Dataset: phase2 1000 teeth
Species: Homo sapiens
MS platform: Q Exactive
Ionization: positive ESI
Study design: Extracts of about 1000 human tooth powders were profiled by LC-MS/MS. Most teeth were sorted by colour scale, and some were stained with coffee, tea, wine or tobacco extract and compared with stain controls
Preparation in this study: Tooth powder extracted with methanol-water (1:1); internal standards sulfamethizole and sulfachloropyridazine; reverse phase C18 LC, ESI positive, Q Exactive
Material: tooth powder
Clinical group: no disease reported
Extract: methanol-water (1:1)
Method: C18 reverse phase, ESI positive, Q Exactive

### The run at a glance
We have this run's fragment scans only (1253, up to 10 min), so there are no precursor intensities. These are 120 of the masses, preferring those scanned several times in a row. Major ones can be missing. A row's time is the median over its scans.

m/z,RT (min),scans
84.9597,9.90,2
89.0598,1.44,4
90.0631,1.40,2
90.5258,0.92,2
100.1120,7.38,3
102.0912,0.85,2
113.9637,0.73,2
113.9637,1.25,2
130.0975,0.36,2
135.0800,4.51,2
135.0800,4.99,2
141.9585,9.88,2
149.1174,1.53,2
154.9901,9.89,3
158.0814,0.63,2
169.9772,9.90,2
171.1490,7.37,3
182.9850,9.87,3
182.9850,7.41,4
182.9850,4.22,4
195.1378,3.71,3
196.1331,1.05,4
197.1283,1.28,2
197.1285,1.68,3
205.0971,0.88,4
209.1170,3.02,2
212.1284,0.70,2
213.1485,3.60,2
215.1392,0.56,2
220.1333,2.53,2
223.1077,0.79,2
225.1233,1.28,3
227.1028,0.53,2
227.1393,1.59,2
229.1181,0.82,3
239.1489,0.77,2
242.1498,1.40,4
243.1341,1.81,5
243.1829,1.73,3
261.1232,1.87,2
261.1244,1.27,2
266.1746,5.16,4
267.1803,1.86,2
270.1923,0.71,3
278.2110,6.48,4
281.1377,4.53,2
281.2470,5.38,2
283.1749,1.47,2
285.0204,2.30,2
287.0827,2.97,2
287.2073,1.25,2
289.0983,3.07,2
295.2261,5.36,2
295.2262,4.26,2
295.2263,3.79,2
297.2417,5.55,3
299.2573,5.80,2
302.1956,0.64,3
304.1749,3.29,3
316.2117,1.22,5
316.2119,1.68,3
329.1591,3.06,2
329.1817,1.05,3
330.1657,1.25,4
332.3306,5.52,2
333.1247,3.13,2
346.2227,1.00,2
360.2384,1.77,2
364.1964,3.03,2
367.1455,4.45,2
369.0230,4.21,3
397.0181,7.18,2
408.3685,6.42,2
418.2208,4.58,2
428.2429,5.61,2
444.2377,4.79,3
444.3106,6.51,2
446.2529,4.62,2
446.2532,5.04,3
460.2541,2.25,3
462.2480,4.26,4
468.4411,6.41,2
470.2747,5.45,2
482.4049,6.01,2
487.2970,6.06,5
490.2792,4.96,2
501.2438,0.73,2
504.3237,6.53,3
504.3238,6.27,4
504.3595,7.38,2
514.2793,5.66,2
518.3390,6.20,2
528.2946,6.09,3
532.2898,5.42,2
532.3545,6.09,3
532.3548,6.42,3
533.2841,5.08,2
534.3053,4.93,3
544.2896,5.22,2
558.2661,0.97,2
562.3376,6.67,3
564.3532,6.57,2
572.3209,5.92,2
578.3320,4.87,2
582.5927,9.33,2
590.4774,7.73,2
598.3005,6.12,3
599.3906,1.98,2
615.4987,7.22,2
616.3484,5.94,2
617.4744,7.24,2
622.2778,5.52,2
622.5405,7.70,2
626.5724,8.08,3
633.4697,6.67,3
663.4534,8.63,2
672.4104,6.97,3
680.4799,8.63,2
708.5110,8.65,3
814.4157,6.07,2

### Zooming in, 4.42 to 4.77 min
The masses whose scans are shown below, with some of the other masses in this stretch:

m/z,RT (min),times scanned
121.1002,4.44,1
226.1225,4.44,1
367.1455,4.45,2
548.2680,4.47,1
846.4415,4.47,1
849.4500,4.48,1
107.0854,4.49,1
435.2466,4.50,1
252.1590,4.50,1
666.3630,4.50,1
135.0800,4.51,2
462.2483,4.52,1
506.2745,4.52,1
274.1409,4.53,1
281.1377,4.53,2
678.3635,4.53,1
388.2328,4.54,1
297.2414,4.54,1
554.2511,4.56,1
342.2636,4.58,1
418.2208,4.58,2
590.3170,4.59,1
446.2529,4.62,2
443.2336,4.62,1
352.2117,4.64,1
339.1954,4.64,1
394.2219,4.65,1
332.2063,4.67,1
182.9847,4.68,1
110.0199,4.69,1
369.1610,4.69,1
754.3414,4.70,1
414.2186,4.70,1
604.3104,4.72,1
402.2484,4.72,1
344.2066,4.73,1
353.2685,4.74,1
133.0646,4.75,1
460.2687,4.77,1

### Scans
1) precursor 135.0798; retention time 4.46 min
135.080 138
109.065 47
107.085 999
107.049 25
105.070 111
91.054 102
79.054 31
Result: C9H11O+; most likely C9H10O as [M+H]+. No structure assigned. Likely class: Benzene and substituted derivatives.
Assigned peaks:
135.080 = precursor
109.065 = C7H9O+ (loss of C2H2)
107.085 = C8H11+ (loss of CO)
105.070 = C8H9+ (loss of CH2O)
91.054 = C7H7+ (loss of C2H4O)
Chance of each structure for C9H10O [M+H]+:
15% 3,4-Dimethylbenzaldehyde, Cc1ccc(C=O)cc1C
7% 2,4-Dimethylbenzaldehyde, Cc1ccc(C=O)c(C)c1
4% 3,5-Dimethylbenzaldehyde, Cc1cc(C)cc(C=O)c1
74% not listed

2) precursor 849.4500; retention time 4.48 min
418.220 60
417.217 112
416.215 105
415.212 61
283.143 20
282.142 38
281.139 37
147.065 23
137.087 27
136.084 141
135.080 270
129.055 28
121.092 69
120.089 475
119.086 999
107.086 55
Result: Fragments with one fitting formula: 135.080 C9H11O+, 119.086 C9H11+, 107.086 C8H11+. No formula scored well. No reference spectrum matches.

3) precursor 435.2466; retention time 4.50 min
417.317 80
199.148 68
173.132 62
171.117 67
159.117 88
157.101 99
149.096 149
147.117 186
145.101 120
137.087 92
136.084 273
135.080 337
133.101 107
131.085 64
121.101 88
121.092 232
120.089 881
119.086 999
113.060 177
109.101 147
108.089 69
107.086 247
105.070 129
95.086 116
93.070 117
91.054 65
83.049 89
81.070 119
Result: Fragments with one fitting formula: 173.132 C13H17+, 171.117 C13H15+, 159.117 C12H15+, 157.101 C12H13+, 149.096 C10H13O+, 147.117 C11H15+, 145.101 C11H13+, 135.080 C9H11O+, 133.101 C10H13+, 131.085 C10H11+, 121.101 C9H13+, 119.086 C9H11+, 113.060 C6H9O2+, 109.101 C8H13+, 107.086 C8H11+, 105.070 C8H9+, 95.086 C7H11+, 93.070 C7H9+, 91.054 C7H7+, 83.049 C5H7O+, 81.070 C6H9+. Tentative formulas, best first: C21H36N2NaO6+ 0.19. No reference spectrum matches.

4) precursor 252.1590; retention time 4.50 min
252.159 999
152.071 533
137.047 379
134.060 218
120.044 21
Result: Ion formula C14H22NO3+; adduct and structure open. Likely class: Benzene and substituted derivatives.
Assigned peaks:
252.159 = precursor
152.071 = C8H10NO2+ (loss of C6H12O)
137.047 = C7H7NO2+•
134.060 = C8H8NO+ (loss of C6H14O2)

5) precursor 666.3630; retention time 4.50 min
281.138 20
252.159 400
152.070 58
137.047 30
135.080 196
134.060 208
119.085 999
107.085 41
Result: Tentative formulas, best first: C38H52NO9+ 0.51. If right, neutral C38H51NO9, [M+H]+. Under C38H52NO9+: assigned product ions: 252.159 C14H22NO3+, 152.070 C8H10NO2+, 135.080 C9H11O+, 134.060 C8H8NO+, 119.085 C9H11+, 107.085 C8H11+. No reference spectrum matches.

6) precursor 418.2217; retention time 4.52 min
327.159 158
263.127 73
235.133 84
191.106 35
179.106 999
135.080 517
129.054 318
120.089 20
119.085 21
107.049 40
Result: Ion formula C23H32NO6+; adduct and structure open. Likely class: Benzene and substituted derivatives.
Assigned peaks:
327.159 = C20H23O4+ (loss of C3H9NO2)
263.127 = C15H19O4+ (loss of C8H13NO2)
235.133 = C14H19O3+ (loss of C9H13NO3)
179.106 = C11H15O2+
135.080 = C9H11O+
129.054 = C6H9O3+

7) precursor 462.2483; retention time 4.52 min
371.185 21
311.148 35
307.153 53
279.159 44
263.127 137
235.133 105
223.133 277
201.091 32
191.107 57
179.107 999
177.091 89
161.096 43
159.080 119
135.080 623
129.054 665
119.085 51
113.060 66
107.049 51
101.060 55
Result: C25H36NO7+; most likely C25H32O7 as [M+NH4]+. No structure assigned. Likely class: Benzene and substituted derivatives.
Assigned peaks:
307.153 = C17H23O5+ (loss of C8H13NO2)
279.159 = C16H23O4+ (loss of C9H13NO3)
263.127 = C15H19O4+ (loss of C10H17NO3)
235.133 = C14H19O3+
223.133 = C13H19O3+
191.107 = C12H15O2+
179.107 = C11H15O2+
177.091 = C11H13O2+
161.096 = C11H13O+
159.080 = C11H11O+
135.080 = C9H11O+
129.054 = C6H9O3+
119.085 = C9H11+
113.060 = C6H9O2+
107.049 = C7H7O+
101.060 = C5H9O2+

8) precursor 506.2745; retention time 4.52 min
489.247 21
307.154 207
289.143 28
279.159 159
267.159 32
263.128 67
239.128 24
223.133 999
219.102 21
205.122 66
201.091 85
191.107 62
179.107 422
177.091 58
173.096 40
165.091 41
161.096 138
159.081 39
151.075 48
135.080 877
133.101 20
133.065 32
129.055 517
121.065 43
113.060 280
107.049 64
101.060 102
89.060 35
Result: C27H40NO8+; most likely C27H36O8 as [M+NH4]+. No structure assigned.
Assigned peaks:
307.154 = C17H23O5+ (loss of C10H17NO3)
279.159 = C16H23O4+
263.128 = C15H19O4+
223.133 = C13H19O3+
205.122 = C13H17O2+
201.091 = C13H13O2+
191.107 = C12H15O2+
179.107 = C11H15O2+
177.091 = C11H13O2+
173.096 = C12H13O+
165.091 = C10H13O2+
161.096 = C11H13O+
151.075 = C9H11O2+
135.080 = C9H11O+
129.055 = C6H9O3+
121.065 = C8H9O+
113.060 = C6H9O2+
107.049 = C7H7O+
101.060 = C5H9O2+

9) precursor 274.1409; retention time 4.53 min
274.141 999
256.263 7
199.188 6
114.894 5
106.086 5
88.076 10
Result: Ion formula C14H21NNaO3+; adduct and structure open. Another ion of the same compound would help confirm this.

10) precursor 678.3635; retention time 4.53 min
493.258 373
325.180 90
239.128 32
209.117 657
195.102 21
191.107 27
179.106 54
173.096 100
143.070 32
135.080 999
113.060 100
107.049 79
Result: [M+NH4]+ of C39H48O9; best candidate, uncertain: CC(C)(c1ccc(OCC(O)CO)cc1)c1ccc(OCC(O)COc2ccc(C(C)(C)c3ccc(OCC(O)CO)cc3)cc2)cc1. Likely class: Benzene and substituted derivatives.
Assigned peaks:
493.258 = C30H37O6+ (loss of C9H15NO3)
325.180 = C21H25O3+
209.117 = C12H17O3+
179.106 = C11H15O2+
173.096 = C12H13O+
135.080 = C9H11O+
113.060 = C6H9O2+
107.049 = C7H7O+
Chance of each structure for C39H48O9 [M+NH4]+:
55% CC(C)(c1ccc(OCC(O)CO)cc1)c1ccc(OCC(O)COc2ccc(C(C)(C)c3ccc(OCC(O)CO)cc3)cc2)cc1
9% COC(O)COc1ccc(C(C)(C)c2ccc(OCC(O)COc3ccc(C(C)(C)c4ccc(OCC(O)OC)cc4)cc3)cc2)cc1
36% not listed

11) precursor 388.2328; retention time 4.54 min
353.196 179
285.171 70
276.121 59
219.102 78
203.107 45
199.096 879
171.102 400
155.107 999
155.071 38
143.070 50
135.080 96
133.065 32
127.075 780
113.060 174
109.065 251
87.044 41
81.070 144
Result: C19H34NO7+; most likely C19H30O7 as [M+NH4]+. No structure assigned. Likely class: Carboxylic acids and derivatives.
Assigned peaks:
353.196 = C19H29O6+ (loss of H2O + NH3)
285.171 = C15H25O5+ (loss of C4H9NO2)
203.107 = C13H15O2+
199.096 = C10H15O4+ (loss of C9H19NO3)
171.102 = C9H15O3+
155.107 = C9H15O2+
143.070 = C7H11O3+
135.080 = C9H11O+
127.075 = C7H11O2+
113.060 = C6H9O2+
109.065 = C7H9O+
87.044 = C4H7O2+
81.070 = C6H9+

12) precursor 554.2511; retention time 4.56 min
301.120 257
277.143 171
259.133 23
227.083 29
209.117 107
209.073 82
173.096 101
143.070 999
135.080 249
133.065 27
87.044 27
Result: C28H41ClNO8+; most likely C28H37ClO8 as [M+NH4]+. No structure assigned. Likely class: Benzene and substituted derivatives.
Assigned peaks:
301.120 = C15H22ClO4+
277.143 = C16H21O4+
209.117 = C12H17O3+
209.073 = C12H14ClO+
173.096 = C12H13O+
143.070 = C7H11O3+
135.080 = C9H11O+

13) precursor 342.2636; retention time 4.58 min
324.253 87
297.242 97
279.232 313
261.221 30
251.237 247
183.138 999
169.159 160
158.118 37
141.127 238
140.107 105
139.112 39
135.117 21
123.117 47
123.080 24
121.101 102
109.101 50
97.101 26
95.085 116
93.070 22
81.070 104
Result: Ion formula C19H36NO4+; adduct and structure open.
Assigned peaks:
324.253 = C19H34NO3+ (loss of H2O)
297.242 = C18H33O3+ (loss of CH3NO)
279.232 = C18H31O2+ (loss of CH5NO2)
251.237 = C17H31O+ (loss of C2H5NO3)
183.138 = C11H19O2+ (loss of C8H17NO2)
169.159 = C11H21O+ (loss of C8H15NO3)
141.127 = C9H17O+
140.107 = C8H14NO+
123.117 = C9H15+
121.101 = C9H13+
109.101 = C8H13+
95.085 = C7H11+
81.070 = C6H9+

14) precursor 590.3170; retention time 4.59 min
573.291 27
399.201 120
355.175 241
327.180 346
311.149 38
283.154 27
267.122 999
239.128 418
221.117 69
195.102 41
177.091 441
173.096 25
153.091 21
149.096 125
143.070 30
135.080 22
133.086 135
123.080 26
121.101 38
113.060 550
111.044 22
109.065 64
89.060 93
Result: C28H48NO12+; most likely C28H44O12 as [M+NH4]+. No structure assigned.
Assigned peaks:
399.201 = C20H31O8+ (loss of C8H17NO4)
355.175 = C18H27O7+
327.180 = C17H27O6+
267.122 = C14H19O5+
239.128 = C13H19O4+
221.117 = C13H17O3+
195.102 = C11H15O3+
177.091 = C11H13O2+
149.096 = C10H13O+
133.086 = C6H13O3+
113.060 = C6H9O2+
109.065 = C7H9O+
89.060 = C4H9O2+

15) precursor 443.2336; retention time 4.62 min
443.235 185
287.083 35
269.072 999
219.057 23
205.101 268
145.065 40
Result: Tentative composition C26H36O4P+.
Assigned peaks:
443.235 = precursor
205.101 = C16H13+
145.065 = C10H9O+

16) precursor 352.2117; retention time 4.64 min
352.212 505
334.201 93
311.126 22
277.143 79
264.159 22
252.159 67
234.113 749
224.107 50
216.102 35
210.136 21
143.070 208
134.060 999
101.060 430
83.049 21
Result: C19H30NO5+; most likely C19H29NO5 as [M+H]+. No structure assigned. Likely class: Benzene and substituted derivatives.
Assigned peaks:
352.212 = precursor
334.201 = C19H28NO4+ (loss of H2O)
277.143 = C16H21O4+ (loss of C3H9NO)
252.159 = C14H22NO3+ (loss of C5H8O2)
234.113 = C13H16NO3+ (loss of C6H14O2)
143.070 = C7H11O3+
134.060 = C8H8NO+
101.060 = C5H9O2+

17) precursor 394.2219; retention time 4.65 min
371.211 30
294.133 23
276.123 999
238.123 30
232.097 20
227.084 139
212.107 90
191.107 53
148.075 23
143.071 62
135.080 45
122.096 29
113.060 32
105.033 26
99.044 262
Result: Tentative composition C21H32NO6+. This spectrum alone may not be enough to confirm it.
Assigned peaks:
276.123 = C15H18NO4+ (loss of C6H14O2)
212.107 = C14H14NO+
191.107 = C12H15O2+
143.071 = C7H11O3+
135.080 = C9H11O+
99.044 = C5H7O2+

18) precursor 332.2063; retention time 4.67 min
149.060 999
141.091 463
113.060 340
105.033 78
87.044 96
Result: Tentative composition C16H30NO6+.
Assigned peaks:
149.060 = C9H9O2+
141.091 = C8H13O2+ (loss of C8H17NO4)
113.060 = C6H9O2+
105.033 = C7H5O+
87.044 = C4H7O2+

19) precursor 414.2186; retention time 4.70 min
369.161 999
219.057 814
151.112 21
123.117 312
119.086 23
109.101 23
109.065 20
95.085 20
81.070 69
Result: Precursor loses C2H7N to 369.161. Fragments with one fitting formula: 123.117 C9H15+, 81.070 C6H9+. Tentative formulas, best first: C24H33NO3P+ 0.29. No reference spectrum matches.

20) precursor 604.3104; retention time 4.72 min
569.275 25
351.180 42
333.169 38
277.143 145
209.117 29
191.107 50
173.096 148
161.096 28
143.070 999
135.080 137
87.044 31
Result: C32H46NO10+; most likely C32H42O10 as [M+NH4]+. No structure assigned.
Assigned peaks:
351.180 = C19H27O6+
277.143 = C16H21O4+
191.107 = C12H15O2+
173.096 = C12H13O+
143.070 = C7H11O3+
135.080 = C9H11O+
Chance of each structure for C32H42O10 [M+NH4]+:
16% C=C(C)C(=O)OCC(O)COCC(O)COc1ccc(C(C)(C)c2ccc(OCC(O)COC(=O)C(=C)C)cc2)cc1 (in silico)
84% not listed

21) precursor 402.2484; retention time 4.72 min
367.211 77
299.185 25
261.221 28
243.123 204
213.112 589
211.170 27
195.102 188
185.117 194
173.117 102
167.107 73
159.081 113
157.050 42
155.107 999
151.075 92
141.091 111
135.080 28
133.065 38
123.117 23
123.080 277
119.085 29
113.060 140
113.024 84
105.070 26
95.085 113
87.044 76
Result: C20H36NO7+; most likely C20H32O7 as [M+NH4]+. No structure assigned.
Assigned peaks:
367.211 = C20H31O6+ (loss of H2O + NH3)
243.123 = C12H19O5+ (loss of C8H17NO2)
213.112 = C11H17O4+ (loss of C9H19NO3)
195.102 = C11H15O3+
185.117 = C10H17O3+
173.117 = C9H17O3+
167.107 = C10H15O2+
159.081 = C11H11O+
157.050 = C7H9O4+
155.107 = C9H15O2+
151.075 = C9H11O2+
141.091 = C8H13O2+
123.080 = C8H11O+
113.060 = C6H9O2+
113.024 = C5H5O3+
95.085 = C7H11+
87.044 = C4H7O2+
Chance of each structure for C20H32O7 [M+NH4]+:
8% mbas#3, CC=C(C)C(=O)OC1CC(O)C(OC(C)CCCCC=CC(=O)O)OC1C
4% CCCCC(O)C=CC(=O)OC1C(C)OC2(CO)CC(C)C(=O)OC2C1C
88% not listed

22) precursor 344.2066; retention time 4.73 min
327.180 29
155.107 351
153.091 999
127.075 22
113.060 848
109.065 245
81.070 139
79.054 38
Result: Ion formula C17H30NO6+; adduct and structure open.
Assigned peaks:
155.107 = C9H15O2+ (loss of C8H15NO4)
153.091 = C9H13O2+ (loss of C8H17NO4)
113.060 = C6H9O2+
109.065 = C7H9O+
81.070 = C6H9+

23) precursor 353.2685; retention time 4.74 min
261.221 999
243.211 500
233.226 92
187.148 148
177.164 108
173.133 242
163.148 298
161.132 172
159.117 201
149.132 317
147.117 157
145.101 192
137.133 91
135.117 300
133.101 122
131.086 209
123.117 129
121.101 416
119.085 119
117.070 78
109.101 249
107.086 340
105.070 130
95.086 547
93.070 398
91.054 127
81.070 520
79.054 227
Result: Lipid MG 18:3 (C21H36O4, [M+H]+); chains and positions are not fixed.
Assigned peaks:
261.221 = C18H29O+ (loss of C3H8O3)
243.211 = C18H27+
233.226 = C17H29+ (loss of C4H8O4)
187.148 = C14H19+
177.164 = C13H21+ (loss of C8H16O4)
173.133 = C13H17+
163.148 = C12H19+ (loss of C9H18O4)
161.132 = C12H17+ (loss of C9H20O4)
159.117 = C12H15+
149.132 = C11H17+
147.117 = C11H15+
145.101 = C11H13+
137.133 = C10H17+
135.117 = C10H15+
133.101 = C10H13+
131.086 = C10H11+
123.117 = C9H15+
121.101 = C9H13+
119.085 = C9H11+
117.070 = C9H9+
109.101 = C8H13+
107.086 = C8H11+
105.070 = C8H9+
95.086 = C7H11+
93.070 = C7H9+
91.054 = C7H7+
81.070 = C6H9+
79.054 = C6H7+

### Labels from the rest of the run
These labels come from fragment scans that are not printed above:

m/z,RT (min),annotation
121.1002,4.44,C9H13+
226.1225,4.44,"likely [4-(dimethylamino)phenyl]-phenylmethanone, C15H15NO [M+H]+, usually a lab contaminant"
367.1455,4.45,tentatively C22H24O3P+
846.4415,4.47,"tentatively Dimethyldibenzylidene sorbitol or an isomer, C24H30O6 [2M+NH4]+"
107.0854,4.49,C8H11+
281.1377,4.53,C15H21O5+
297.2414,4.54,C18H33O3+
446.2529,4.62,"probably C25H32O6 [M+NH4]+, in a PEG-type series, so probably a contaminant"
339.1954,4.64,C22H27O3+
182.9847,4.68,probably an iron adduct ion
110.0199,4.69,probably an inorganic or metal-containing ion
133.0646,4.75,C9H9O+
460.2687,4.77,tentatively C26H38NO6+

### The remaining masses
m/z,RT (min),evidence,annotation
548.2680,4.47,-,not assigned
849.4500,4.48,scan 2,not assigned
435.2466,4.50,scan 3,not assigned
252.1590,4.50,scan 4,C14H22NO3+
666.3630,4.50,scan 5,not assigned
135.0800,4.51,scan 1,probably C9H10O [M+H]+
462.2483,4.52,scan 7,probably C25H32O7 [M+NH4]+
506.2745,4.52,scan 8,probably C27H36O8 [M+NH4]+
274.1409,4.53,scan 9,probably C14H21NNaO3+
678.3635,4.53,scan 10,"tentatively CC(C)(c1ccc(OCC(O)CO)cc1)c1ccc(OCC(O)COc2ccc(C(C)(C)c3ccc(OCC(O)CO)cc3)cc2)cc1, C39H48O9 [M+NH4]+, usually a lab contaminant"
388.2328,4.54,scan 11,probably C19H30O7 [M+NH4]+
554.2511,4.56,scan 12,probably C28H37ClO8 [M+NH4]+
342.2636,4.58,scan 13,C19H36NO4+
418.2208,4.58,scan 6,C23H32NO6+
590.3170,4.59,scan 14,probably C28H44O12 [M+NH4]+
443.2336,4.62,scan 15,tentatively C26H36O4P+
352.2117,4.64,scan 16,probably C19H29NO5 [M+H]+
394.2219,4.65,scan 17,tentatively C21H32NO6+
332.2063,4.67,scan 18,tentatively C16H30NO6+
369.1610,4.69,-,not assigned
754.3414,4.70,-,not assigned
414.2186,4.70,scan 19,not assigned
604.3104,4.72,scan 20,probably C32H42O10 [M+NH4]+
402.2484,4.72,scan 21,probably C20H32O7 [M+NH4]+
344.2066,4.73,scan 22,C17H30NO6+
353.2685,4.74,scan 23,"MG 18:3, C21H36O4 [M+H]+"